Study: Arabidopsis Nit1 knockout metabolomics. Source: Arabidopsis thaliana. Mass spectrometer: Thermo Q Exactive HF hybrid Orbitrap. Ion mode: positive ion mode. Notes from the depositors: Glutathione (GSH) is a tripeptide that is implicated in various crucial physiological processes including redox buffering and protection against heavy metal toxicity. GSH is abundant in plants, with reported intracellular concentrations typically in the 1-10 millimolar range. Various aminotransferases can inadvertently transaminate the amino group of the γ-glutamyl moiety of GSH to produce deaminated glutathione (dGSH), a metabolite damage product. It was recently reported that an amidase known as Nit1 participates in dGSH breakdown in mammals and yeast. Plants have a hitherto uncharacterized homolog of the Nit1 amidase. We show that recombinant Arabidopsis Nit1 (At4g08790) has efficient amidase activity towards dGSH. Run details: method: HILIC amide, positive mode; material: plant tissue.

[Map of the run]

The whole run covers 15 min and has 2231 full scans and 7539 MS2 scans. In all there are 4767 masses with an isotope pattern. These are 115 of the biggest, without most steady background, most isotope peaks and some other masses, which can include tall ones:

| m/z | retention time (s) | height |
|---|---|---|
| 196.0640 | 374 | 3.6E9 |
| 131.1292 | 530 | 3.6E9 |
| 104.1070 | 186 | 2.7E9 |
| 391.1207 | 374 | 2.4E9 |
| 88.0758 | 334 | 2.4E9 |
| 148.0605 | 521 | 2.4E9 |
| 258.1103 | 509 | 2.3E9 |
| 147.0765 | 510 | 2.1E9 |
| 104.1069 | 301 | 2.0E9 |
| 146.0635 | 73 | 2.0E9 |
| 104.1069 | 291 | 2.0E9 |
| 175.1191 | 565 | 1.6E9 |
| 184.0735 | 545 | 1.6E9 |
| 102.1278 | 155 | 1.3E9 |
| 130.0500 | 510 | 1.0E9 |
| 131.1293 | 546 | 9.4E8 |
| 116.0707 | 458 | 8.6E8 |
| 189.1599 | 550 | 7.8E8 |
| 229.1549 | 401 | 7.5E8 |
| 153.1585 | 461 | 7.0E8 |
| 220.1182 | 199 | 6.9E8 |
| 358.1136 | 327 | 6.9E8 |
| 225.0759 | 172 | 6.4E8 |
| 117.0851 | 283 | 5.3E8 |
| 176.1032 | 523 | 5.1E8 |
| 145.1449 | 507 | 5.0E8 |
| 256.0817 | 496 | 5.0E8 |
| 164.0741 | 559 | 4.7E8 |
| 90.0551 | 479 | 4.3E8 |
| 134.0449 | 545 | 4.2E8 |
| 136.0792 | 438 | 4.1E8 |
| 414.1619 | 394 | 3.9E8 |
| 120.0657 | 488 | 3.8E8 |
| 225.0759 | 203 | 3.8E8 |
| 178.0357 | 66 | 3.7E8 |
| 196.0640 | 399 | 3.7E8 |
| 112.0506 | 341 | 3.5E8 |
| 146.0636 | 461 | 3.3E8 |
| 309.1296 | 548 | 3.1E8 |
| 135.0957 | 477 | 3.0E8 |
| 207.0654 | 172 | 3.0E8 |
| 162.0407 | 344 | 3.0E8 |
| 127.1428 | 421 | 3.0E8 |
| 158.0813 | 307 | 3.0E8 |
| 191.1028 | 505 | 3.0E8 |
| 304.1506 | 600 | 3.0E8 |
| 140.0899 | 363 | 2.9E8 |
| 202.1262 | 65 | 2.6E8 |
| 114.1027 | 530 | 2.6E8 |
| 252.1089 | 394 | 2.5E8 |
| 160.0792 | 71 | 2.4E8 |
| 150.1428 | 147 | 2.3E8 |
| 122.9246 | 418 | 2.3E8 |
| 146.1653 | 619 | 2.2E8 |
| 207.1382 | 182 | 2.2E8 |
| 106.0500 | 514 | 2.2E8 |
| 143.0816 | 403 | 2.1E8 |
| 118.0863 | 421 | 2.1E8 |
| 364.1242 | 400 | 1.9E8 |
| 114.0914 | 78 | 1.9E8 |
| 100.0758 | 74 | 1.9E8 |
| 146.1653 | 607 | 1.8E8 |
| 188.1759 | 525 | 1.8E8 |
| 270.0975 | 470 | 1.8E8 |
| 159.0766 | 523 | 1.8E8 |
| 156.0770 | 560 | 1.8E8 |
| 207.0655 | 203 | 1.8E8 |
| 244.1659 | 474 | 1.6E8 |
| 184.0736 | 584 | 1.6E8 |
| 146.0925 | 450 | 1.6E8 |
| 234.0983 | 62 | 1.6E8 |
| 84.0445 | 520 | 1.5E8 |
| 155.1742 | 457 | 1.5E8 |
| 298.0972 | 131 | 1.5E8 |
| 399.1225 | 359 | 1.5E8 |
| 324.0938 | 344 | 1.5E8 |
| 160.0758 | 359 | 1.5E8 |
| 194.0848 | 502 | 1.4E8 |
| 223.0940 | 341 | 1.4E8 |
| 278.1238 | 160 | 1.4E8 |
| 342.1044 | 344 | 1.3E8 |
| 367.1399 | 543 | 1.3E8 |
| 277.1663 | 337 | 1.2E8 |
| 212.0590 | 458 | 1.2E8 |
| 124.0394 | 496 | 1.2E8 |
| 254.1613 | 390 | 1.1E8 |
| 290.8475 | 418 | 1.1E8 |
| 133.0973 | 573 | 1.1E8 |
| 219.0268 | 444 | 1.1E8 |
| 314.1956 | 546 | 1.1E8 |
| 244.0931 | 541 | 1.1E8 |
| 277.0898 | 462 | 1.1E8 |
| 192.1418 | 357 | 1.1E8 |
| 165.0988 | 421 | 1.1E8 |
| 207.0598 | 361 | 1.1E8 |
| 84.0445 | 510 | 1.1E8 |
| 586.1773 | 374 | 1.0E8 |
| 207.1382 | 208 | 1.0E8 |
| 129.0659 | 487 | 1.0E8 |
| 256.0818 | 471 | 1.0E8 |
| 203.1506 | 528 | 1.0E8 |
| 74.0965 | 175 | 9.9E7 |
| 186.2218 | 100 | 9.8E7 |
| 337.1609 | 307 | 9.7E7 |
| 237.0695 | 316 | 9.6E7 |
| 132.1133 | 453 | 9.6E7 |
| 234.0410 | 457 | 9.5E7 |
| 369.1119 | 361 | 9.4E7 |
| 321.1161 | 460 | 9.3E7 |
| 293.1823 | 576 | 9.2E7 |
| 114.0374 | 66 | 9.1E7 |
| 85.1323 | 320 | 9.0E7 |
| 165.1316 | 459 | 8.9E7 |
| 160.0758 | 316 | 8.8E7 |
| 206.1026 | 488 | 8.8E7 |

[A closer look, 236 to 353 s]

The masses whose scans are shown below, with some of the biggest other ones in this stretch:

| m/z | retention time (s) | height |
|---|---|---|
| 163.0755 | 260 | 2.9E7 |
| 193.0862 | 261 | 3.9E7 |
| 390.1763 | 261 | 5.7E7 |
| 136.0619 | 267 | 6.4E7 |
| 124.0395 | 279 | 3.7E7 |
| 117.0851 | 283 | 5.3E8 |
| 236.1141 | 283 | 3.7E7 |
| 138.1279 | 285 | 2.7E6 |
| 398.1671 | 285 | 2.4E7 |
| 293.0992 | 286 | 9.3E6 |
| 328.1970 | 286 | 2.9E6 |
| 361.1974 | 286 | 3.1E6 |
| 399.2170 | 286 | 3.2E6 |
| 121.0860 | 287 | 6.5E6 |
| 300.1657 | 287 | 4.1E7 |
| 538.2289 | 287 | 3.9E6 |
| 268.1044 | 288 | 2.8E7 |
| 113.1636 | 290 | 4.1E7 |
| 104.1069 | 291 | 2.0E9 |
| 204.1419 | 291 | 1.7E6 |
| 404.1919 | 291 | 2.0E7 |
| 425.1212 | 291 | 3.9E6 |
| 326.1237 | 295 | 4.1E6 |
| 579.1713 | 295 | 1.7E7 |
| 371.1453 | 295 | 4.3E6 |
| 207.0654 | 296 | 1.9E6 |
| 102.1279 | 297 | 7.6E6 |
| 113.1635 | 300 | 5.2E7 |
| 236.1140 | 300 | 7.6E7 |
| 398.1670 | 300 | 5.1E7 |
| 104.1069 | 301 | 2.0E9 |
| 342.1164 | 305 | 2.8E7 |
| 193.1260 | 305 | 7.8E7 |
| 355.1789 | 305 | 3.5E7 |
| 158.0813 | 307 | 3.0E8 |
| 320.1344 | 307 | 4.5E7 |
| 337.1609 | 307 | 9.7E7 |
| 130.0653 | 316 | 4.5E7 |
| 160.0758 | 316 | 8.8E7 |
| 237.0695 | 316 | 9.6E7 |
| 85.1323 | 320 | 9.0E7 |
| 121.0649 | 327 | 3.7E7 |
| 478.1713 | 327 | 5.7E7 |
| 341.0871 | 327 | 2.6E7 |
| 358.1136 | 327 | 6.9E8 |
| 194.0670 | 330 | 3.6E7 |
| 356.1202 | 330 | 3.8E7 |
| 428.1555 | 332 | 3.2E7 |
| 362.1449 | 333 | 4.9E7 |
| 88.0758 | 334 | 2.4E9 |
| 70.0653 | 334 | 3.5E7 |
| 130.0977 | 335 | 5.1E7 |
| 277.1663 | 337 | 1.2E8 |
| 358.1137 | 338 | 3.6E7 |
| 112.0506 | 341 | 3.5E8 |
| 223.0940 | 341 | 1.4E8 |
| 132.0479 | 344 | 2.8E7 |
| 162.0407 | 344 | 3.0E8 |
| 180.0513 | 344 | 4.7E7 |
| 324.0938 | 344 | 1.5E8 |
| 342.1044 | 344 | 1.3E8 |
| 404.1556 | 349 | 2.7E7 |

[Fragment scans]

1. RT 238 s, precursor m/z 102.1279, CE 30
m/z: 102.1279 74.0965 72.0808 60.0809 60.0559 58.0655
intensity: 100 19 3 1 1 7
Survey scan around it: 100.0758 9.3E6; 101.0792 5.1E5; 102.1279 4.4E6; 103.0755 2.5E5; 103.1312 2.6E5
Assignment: Ion C6H16N+, likely [M+H]+ of C6H15N; structure open.
Fragment ions: 58.0655 = C3H8N+ loss of C3H8 | 72.0808 = C4H10N+ loss of C2H6 | 74.0965 = C4H12N+ loss of C2H4 | 102.1279 = C6H16N+ (precursor)
Chance of each structure for C6H15N [M+H]+: Triethylamine, CCN(CC)CC, p=0.45 | none of these, p=0.55

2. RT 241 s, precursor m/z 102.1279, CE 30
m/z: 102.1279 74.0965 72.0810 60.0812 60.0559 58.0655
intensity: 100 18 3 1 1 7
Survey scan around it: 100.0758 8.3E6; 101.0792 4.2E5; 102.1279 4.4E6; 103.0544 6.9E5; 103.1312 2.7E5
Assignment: Ion C6H16N+, likely [M+H]+ of C6H15N; structure open.
Fragment ions: 58.0655 = C3H8N+ loss of C3H8 | 60.0812 = C3H10N+ loss of C3H6 | 72.0810 = C4H10N+ loss of C2H6 | 74.0965 = C4H12N+ loss of C2H4 | 102.1279 = C6H16N+ (precursor)
Chance of each structure for C6H15N [M+H]+: Triethylamine, CCN(CC)CC, p=0.45 | none of these, p=0.55

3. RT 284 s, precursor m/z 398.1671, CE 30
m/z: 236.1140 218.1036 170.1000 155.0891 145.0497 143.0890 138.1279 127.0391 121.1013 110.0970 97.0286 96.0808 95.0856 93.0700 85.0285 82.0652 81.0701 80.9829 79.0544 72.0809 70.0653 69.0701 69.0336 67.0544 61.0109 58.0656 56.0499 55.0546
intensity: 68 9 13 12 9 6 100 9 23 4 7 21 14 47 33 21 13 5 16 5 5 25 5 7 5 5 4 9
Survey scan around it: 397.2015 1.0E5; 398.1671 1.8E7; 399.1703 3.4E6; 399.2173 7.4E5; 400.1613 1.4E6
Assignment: Tentatively 8-methylthiooctylglucosinolate, CSCCCCCCCCC(=NO)SC1OC(CO)C(O)C(O)C1O or a related isomer (C16H31NO6S2, [M+H]+). Class: Organooxygen compounds.
Fragment ions: 55.0546 = C4H7+ | 56.0499 = C3H6N+ | 58.0656 = C3H8N+ | 61.0109 = C2H5S+ | 67.0544 = C5H7+ | 69.0336 = C4H5O+ | 69.0701 = C5H9+ | 70.0653 = C4H8N+ | 72.0809 = C4H10N+ | 79.0544 = C6H7+ | 80.9829 = CH5S2+ | 81.0701 = C6H9+ | 82.0652 = C5H8N+ | 85.0285 = C4H5O2+ | 93.0700 = C7H9+ | 95.0856 = C7H11+ | 96.0808 = C6H10N+ | 97.0286 = C5H5O2+ | 110.0970 = C7H12N+ | 121.1013 = C9H13+ | 127.0391 = C6H7O3+ | 138.1279 = C9H16N+ | 143.0890 = C8H15S+ | 145.0497 = C6H9O4+ | 155.0891 = C9H15S+ | 170.1000 = C9H16NS+ | 218.1036 = C10H20NS2+ | 236.1140 = C10H22NOS2+
Chance of each structure for C16H31NO6S2 [M+H]+: 8-methylthiooctylglucosinolate, CSCCCCCCCCC(=NO)SC1OC(CO)C(O)C(O)C1O, p=0.32 | none of these, p=0.68

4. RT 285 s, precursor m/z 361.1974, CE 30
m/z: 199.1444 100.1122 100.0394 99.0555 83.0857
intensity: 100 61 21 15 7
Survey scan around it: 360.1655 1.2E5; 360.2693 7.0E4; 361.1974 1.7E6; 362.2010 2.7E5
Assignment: Ion C16H29N2O7+, likely [M+H]+ of C16H28N2O7; structure open.
Fragment ions: 83.0857 = C6H11+ | 99.0555 = C4H7N2O+ | 100.0394 = C4H6NO2+ | 100.1122 = C6H14N+ | 199.1444 = C10H19N2O2+

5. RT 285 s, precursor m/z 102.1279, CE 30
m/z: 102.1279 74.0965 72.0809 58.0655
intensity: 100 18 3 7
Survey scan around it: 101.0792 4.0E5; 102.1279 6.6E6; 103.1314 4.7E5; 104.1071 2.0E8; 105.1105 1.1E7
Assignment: Ion C6H16N+, likely [M+H]+ of C6H15N; structure open.
Fragment ions: 58.0655 = C3H8N+ loss of C3H8 | 72.0809 = C4H10N+ loss of C2H6 | 74.0965 = C4H12N+ loss of C2H4 | 102.1279 = C6H16N+ (precursor)
Chance of each structure for C6H15N [M+H]+: Triethylamine, CCN(CC)CC, p=0.45 | none of these, p=0.55

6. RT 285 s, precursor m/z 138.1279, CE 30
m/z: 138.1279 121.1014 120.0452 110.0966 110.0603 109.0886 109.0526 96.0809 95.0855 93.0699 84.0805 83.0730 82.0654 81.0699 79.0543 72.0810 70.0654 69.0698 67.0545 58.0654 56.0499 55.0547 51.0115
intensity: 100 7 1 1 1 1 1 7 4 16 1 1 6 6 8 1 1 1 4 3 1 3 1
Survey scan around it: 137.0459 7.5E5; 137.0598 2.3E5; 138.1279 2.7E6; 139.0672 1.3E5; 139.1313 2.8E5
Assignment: Comes out with scan 3, which has this ion among its fragments, so it may be a piece broken off in the ion source. Going by this scan only: Ion formula C9H16N+; adduct and structure open.
Fragment ions: 55.0547 = C4H7+ loss of C5H9N | 56.0499 = C3H6N+ loss of C6H10 | 58.0654 = C3H8N+ loss of C6H8 | 67.0545 = C5H7+ loss of C4H9N | 69.0698 = C5H9+ loss of C4H7N | 70.0654 = C4H8N+ loss of C5H8 | 72.0810 = C4H10N+ loss of C5H6 | 79.0543 = C6H7+ loss of C3H9N | 81.0699 = C6H9+ loss of C3H7N | 82.0654 = C5H8N+ loss of C4H8 | 84.0805 = C5H10N+ loss of C4H6 | 93.0699 = C7H9+ loss of C2H7N | 95.0855 = C7H11+ loss of C2H5N | 96.0809 = C6H10N+ loss of C3H6 | 110.0966 = C7H12N+ loss of C2H4 | 121.1014 = C9H13+ loss of NH3 | 138.1279 = C9H16N+ (precursor)

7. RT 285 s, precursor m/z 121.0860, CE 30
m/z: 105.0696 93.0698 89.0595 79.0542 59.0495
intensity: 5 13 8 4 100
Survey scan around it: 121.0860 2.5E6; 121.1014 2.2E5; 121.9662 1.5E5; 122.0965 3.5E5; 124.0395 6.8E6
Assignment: Ion formula C5H13O3+; adduct and structure open. Class: Organooxygen compounds.
Fragment ions: 59.0495 = C3H7O+ loss of C2H6O2 | 89.0595 = C4H9O2+ loss of CH4O

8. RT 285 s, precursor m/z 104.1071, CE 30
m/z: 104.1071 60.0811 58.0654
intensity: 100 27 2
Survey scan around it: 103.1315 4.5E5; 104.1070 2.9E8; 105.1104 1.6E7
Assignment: Best structure, with high confidence: Choline, C[N+](C)(C)CCO (C5H14NO, [M]+).
Fragment ions: 58.0654 = C3H8N+ dimethyliminium | 60.0811 = C3H10N+ protonated trimethylamine | 104.1071 = C5H14NO+ (precursor)
Chance of each structure for C5H14NO [M]+: Choline, C[N+](C)(C)CCO, p=0.93 | none of these, p=0.07

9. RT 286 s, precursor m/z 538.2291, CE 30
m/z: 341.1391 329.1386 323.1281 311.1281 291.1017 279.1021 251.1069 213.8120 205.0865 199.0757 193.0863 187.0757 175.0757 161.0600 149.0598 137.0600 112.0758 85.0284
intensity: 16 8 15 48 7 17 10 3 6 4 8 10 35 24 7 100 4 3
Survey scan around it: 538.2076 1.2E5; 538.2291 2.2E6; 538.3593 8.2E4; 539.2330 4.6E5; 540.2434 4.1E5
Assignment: C26H32O11, seen as [M+NH4]+. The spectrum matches Dehydrodiconiferyl alcohol 4-O-beta-D-glucopyranoside, COc1cc(C2Oc3c(OC)cc(C=CCO)cc3C2CO)ccc1OC1OC(CO)C(O)C(O)C1O (MSI level 2). Regioisomers cannot be ruled out by MS2. Compound class: Phenylpropanoids and polyketides > 2-arylbenzofuran flavonoids.
Fragment ions: 85.0284 = C4H5O2+ | 137.0600 = C8H9O2+ | 149.0598 = C9H9O2+ | 161.0600 = C10H9O2+ | 175.0757 = C11H11O2+ | 187.0757 = C12H11O2+ | 193.0863 = C11H13O3+ | 199.0757 = C13H11O2+ | 205.0865 = C12H13O3+ | 251.1069 = C17H15O2+ | 279.1021 = C18H15O3+ | 291.1017 = C19H15O3+ | 311.1281 = C19H19O4+ | 329.1386 = C19H21O5+ | 341.1391 = C20H21O5+

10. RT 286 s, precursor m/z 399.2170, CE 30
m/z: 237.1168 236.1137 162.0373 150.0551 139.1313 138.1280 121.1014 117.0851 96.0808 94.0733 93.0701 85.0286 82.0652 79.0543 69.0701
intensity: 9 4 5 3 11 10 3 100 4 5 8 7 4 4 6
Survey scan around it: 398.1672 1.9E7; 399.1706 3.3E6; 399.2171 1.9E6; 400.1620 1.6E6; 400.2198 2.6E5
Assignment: Fragments with one fitting formula: 138.1280 C9H16N+, 93.0701 C7H9+, 85.0286 C4H5O2+, 69.0701 C5H9+. Formula: undetermined. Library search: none. The spectrum may be mixed.

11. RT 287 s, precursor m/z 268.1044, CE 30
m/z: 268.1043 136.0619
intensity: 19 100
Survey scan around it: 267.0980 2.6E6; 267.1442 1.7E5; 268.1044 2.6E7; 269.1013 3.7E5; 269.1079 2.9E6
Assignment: Likely Adenosine, Nc1ncnc2c1ncn2C1OC(CO)C(O)C1O (C10H13N5O4, [M+H]+).
Fragment ions: 136.0619 = C5H6N5+ protonated adenine | 268.1043 = C10H14N5O4+ (precursor)
Chance of each structure for C10H13N5O4 [M+H]+: Adenosine, Nc1ncnc2c1ncn2C1OC(CO)C(O)C1O, p=0.73 | none of these, p=0.27

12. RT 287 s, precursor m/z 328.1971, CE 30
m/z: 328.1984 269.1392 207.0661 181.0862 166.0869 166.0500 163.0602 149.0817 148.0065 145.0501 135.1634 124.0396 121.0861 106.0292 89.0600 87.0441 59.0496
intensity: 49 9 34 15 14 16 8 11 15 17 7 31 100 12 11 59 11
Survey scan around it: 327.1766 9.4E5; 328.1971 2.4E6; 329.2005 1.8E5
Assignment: Fragments with one fitting formula: 124.0396 C6H6NO2+, 121.0861 C5H13O3+, 89.0600 C4H9O2+, 87.0441 C4H7O2+, 59.0496 C3H7O+. Formula: undetermined. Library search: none.

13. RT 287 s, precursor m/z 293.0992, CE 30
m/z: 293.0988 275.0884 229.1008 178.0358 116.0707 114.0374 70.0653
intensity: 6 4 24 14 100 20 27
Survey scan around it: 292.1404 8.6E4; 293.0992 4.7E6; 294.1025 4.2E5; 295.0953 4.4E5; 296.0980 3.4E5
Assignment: Ion C11H21N2O3S2+, likely [M+H]+ of C11H20N2O3S2; structure open. Class: Carboxylic acids and derivatives.
Fragment ions: 70.0653 = C4H8N+ | 114.0374 = C5H8NS+ | 116.0707 = C5H10NO2+ | 178.0358 = C6H12NOS2+ | 229.1008 = C10H17N2O2S+ loss of CH4OS | 293.0988 = C11H21N2O3S2+ (precursor)

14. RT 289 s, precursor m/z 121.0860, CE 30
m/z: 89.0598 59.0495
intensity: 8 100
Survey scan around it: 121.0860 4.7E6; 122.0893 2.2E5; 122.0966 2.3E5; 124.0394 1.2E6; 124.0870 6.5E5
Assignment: Ion C5H13O3+, likely [M+H]+ of C5H12O3; structure open. Class: Organooxygen compounds.
Fragment ions: 59.0495 = C3H7O+ loss of C2H6O2 | 89.0598 = C4H9O2+ loss of CH4O
Chance of each structure for C5H12O3 [M+H]+: 2-(2-Methoxyethoxy)ethanol, COCCOCCO, p=0.44 | none of these, p=0.56

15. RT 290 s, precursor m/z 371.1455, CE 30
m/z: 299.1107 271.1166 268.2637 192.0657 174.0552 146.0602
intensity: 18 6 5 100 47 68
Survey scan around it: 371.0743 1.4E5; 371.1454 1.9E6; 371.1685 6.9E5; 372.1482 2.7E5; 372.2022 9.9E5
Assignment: Ion C16H23N2O8+, likely [M+NH4]+ of C16H19NO8; structure open.
Fragment ions: 146.0602 = C9H8NO+ | 174.0552 = C10H8NO2+ | 192.0657 = C10H10NO3+
Chance of each structure for C16H19NO8 [M+NH4]+: 2-oxindole-3-acetyl-glucose, O=C(CC1C(=O)Nc2ccccc21)OC1OC(CO)C(O)C(O)C1O, p=0.35 | O=C(O)Cc1cn(OC2OC(CO)C(O)C(O)C2O)c2ccccc12, p=0.03 | O=C(O)CC1C(=O)N(C2OC(CO)C(O)C(O)C2O)c2ccccc21, p=0.03 | none of these, p=0.59

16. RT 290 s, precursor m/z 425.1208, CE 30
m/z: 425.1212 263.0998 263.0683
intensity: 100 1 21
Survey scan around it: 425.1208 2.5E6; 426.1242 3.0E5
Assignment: Ion formula C21H22NaO8+; adduct and structure open. This scan alone may not settle the call.
Fragment ions: 263.0683 = C15H12NaO3+ | 425.1212 = C21H22NaO8+ (precursor)

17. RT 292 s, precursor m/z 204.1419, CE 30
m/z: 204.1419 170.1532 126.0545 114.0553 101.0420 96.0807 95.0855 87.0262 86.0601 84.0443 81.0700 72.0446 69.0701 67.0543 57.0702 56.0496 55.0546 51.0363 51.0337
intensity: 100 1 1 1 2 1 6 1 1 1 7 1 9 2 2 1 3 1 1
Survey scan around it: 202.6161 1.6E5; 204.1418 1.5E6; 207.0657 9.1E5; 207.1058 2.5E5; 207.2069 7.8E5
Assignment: Ion formula C10H22NOS+; adduct and structure open.
Fragment ions: 55.0546 = C4H7+ | 56.0496 = C3H6N+ | 57.0702 = C4H9+ | 67.0543 = C5H7+ | 69.0701 = C5H9+ | 72.0446 = C3H6NO+ | 81.0700 = C6H9+ | 84.0443 = C4H6NO+ | 86.0601 = C4H8NO+ | 87.0262 = C4H7S+ | 95.0855 = C7H11+ | 96.0807 = C6H10N+ | 101.0420 = C5H9S+ | 170.1532 = C10H20NO+ loss of H2S | 204.1419 = C10H22NOS+ (precursor)

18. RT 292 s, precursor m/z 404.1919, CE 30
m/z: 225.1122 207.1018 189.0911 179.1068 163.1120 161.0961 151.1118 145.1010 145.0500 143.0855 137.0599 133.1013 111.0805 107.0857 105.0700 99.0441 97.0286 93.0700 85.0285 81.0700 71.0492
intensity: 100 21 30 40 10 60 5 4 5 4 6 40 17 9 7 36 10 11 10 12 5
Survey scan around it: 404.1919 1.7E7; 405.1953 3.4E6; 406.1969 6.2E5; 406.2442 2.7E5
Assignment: Ion C18H30NO9+, likely [M+NH4]+ of C18H26O9; structure open.
Fragment ions: 71.0492 = C4H7O+ | 81.0700 = C6H9+ | 85.0285 = C4H5O2+ | 93.0700 = C7H9+ | 97.0286 = C5H5O2+ | 99.0441 = C5H7O2+ | 105.0700 = C8H9+ | 107.0857 = C8H11+ | 111.0805 = C7H11O+ | 133.1013 = C10H13+ | 137.0599 = C8H9O2+ | 143.0855 = C11H11+ | 145.0500 = C6H9O4+ | 151.1118 = C10H15O+ | 161.0961 = C11H13O+ | 163.1120 = C11H15O+ | 179.1068 = C11H15O2+ | 189.0911 = C12H13O2+ | 207.1018 = C12H15O3+ | 225.1122 = C12H17O4+

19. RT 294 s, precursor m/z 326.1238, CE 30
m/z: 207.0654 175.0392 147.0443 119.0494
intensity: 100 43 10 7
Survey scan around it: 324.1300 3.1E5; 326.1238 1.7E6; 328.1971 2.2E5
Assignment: Ion formula C15H20NO7+; adduct and structure open.
Fragment ions: 119.0494 = C8H7O+ | 147.0443 = C9H7O2+ | 175.0392 = C10H7O3+ | 207.0654 = C11H11O4+

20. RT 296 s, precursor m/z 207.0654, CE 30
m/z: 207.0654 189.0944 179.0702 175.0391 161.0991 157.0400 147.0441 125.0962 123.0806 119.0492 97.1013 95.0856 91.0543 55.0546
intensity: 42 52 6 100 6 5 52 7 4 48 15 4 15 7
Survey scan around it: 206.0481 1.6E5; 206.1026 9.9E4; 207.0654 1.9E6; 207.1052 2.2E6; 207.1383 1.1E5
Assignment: Sinapic acid, COc1cc(C=CC(=O)O)cc(OC)c1O or a close isomer (C11H12O5, [M+H-H2O]+). Class: Cinnamic acids and derivatives.
Fragment ions: 55.0546 = C4H7+ | 91.0543 = C7H7+ | 119.0492 = C8H7O+ loss of C3H4O3 | 147.0441 = C9H7O2+ loss of C2H4O2 | 175.0391 = C10H7O3+ loss of CH4O | 179.0702 = C10H11O3+ loss of CO | 207.0654 = C11H11O4+ (precursor)
Chance of each structure for C11H12O5 [M+H-H2O]+: Sinapic acid, COc1cc(C=CC(=O)O)cc(OC)c1O, p=0.21 | none of these, p=0.79

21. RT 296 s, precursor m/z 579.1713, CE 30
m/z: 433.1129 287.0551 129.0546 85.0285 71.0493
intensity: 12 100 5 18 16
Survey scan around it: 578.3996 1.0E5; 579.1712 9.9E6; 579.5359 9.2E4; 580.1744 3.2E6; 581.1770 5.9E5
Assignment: C27H30O14, seen as [M+H]+. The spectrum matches Kaempferitrin, CC1OC(Oc2cc(O)c3c(=O)c(OC4OC(C)C(O)C(O)C4O)c(-c4ccc(O)cc4)oc3c2)C(O)C(O)C1O (MSI level 2). A positional isomer or stereoisomer could give the same spectrum. Class: Phenylpropanoids and polyketides > Flavonoids.
Fragment ions: 71.0493 = C4H7O+ | 85.0285 = C4H5O2+ | 129.0546 = C6H9O3+ | 287.0551 = C15H11O6+ | 433.1129 = C21H21O10+

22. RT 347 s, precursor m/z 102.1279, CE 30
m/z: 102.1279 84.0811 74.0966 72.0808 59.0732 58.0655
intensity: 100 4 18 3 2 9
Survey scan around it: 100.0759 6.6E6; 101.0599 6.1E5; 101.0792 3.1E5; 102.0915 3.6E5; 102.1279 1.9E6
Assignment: [M+H]+ of C6H15N; best candidate, uncertain: Triethylamine, CCN(CC)CC. Class: Organonitrogen compounds.
Fragment ions: 58.0655 = C3H8N+ loss of C3H8 | 72.0808 = C4H10N+ loss of C2H6 | 74.0966 = C4H12N+ loss of C2H4 | 102.1279 = C6H16N+ (precursor)
Chance of each structure for C6H15N [M+H]+: Triethylamine, CCN(CC)CC, p=0.50 | none of these, p=0.50

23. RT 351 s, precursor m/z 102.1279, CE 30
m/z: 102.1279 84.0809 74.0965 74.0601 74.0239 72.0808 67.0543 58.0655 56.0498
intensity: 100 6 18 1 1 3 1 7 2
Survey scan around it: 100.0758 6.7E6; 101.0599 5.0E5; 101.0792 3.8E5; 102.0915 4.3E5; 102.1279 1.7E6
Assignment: [M+H]+ of C6H15N; best candidate, uncertain: Triethylamine, CCN(CC)CC.
Fragment ions: 58.0655 = C3H8N+ loss of C3H8 | 72.0808 = C4H10N+ loss of C2H6 | 74.0965 = C4H12N+ loss of C2H4 | 102.1279 = C6H16N+ (precursor)
Chance of each structure for C6H15N [M+H]+: Triethylamine, CCN(CC)CC, p=0.51 | none of these, p=0.49

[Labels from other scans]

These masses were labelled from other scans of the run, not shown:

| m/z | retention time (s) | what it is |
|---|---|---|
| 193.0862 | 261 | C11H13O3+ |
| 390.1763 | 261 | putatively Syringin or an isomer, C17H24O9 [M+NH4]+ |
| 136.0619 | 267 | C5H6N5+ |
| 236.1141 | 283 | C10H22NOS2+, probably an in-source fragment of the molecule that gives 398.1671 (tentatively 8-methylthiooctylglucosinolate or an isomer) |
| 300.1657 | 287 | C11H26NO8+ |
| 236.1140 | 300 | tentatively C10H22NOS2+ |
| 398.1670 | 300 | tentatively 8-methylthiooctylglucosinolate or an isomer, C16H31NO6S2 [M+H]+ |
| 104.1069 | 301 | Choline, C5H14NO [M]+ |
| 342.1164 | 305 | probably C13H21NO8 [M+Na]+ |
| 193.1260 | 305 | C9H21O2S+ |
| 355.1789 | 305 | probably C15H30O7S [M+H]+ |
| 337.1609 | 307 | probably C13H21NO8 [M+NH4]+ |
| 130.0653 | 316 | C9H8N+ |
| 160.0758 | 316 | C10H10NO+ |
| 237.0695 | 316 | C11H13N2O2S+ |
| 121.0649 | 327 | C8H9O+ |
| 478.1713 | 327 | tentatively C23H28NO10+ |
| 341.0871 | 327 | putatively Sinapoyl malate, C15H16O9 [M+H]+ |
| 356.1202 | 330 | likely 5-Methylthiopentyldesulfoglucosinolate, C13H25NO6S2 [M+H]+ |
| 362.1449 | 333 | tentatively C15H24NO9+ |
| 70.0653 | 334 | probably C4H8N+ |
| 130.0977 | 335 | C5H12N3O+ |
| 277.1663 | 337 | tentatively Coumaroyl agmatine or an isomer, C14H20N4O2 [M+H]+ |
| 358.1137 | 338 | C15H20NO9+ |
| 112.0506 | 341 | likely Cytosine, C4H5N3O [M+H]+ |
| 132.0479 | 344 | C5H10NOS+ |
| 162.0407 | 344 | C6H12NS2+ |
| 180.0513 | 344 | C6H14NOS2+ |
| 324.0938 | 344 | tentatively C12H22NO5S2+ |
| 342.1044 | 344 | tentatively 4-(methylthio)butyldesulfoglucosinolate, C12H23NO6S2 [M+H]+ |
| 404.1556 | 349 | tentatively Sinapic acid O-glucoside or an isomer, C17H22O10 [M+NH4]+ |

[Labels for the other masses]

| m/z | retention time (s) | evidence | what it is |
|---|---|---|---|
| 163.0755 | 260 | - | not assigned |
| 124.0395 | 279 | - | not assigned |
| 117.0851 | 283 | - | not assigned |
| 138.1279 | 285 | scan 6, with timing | C9H16N+, probably an in-source fragment of the molecule that gives 398.1671 (tentatively 8-methylthiooctylglucosinolate or an isomer) |
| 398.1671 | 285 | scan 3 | tentatively 8-methylthiooctylglucosinolate or an isomer, C16H31NO6S2 [M+H]+ |
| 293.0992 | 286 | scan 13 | probably C11H20N2O3S2 [M+H]+ |
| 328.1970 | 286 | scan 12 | not assigned |
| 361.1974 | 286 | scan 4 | probably C16H28N2O7 [M+H]+ |
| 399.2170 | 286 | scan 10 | not assigned |
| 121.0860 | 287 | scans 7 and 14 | probably C5H12O3 [M+H]+ |
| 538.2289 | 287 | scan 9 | putatively Dehydrodiconiferyl alcohol 4-O-beta-D-glucopyranoside or an isomer, C26H32O11 [M+NH4]+ |
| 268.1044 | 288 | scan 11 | likely Adenosine, C10H13N5O4 [M+H]+ |
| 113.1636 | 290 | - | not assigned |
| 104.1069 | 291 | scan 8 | Choline, C5H14NO [M]+ |
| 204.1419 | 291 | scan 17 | C10H22NOS+ |
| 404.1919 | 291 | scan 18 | probably C18H26O9 [M+NH4]+ |
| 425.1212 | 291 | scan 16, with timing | probably C21H22NaO8+, though it may just be [M+K]+ of the molecule that gives 404.1919 (C18H26O9) |
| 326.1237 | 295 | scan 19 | C15H20NO7+ |
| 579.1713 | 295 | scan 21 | putatively Kaempferitrin or an isomer, C27H30O14 [M+H]+ |
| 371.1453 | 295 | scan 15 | probably C16H19NO8 [M+NH4]+ |
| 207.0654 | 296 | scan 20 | Sinapic acid or an isomer, C11H12O5 [M+H-H2O]+ |
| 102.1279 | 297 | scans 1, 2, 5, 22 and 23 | tentatively Triethylamine, C6H15N [M+H]+, usually a lab contaminant |
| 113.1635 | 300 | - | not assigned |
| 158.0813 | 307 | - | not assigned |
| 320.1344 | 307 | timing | probably [M+H]+ of the molecule that gives 337.1609 (C13H21NO8) |
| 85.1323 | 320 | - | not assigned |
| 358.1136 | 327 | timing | probably [M+NH4]+ of the molecule that gives 341.0871 (putatively Sinapoyl malate) |
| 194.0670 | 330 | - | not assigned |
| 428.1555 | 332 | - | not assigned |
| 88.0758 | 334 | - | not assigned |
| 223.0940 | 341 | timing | probably [2M+H]+ of the molecule that gives 112.0506 (likely Cytosine) |

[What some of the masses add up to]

- At 285 s, 3 masses probably come from one molecule, tentatively 8-methylthiooctylglucosinolate or an isomer (C16H31NO6S2): 398.1671 [M+H]+, 138.1279 fragment and 236.1141 fragment.
- At 307 s, 2 masses probably come from one molecule, C13H21NO8: 337.1609 [M+NH4]+ and 320.1344 [M+H]+.
- At 327 s, 2 masses probably come from one molecule, putatively Sinapoyl malate (C15H16O9): 341.0871 [M+H]+ and 358.1136 [M+NH4]+.
- At 341 s, 2 masses probably come from one molecule, likely Cytosine (C4H5N3O): 112.0506 [M+H]+ and 223.0940 [2M+H]+.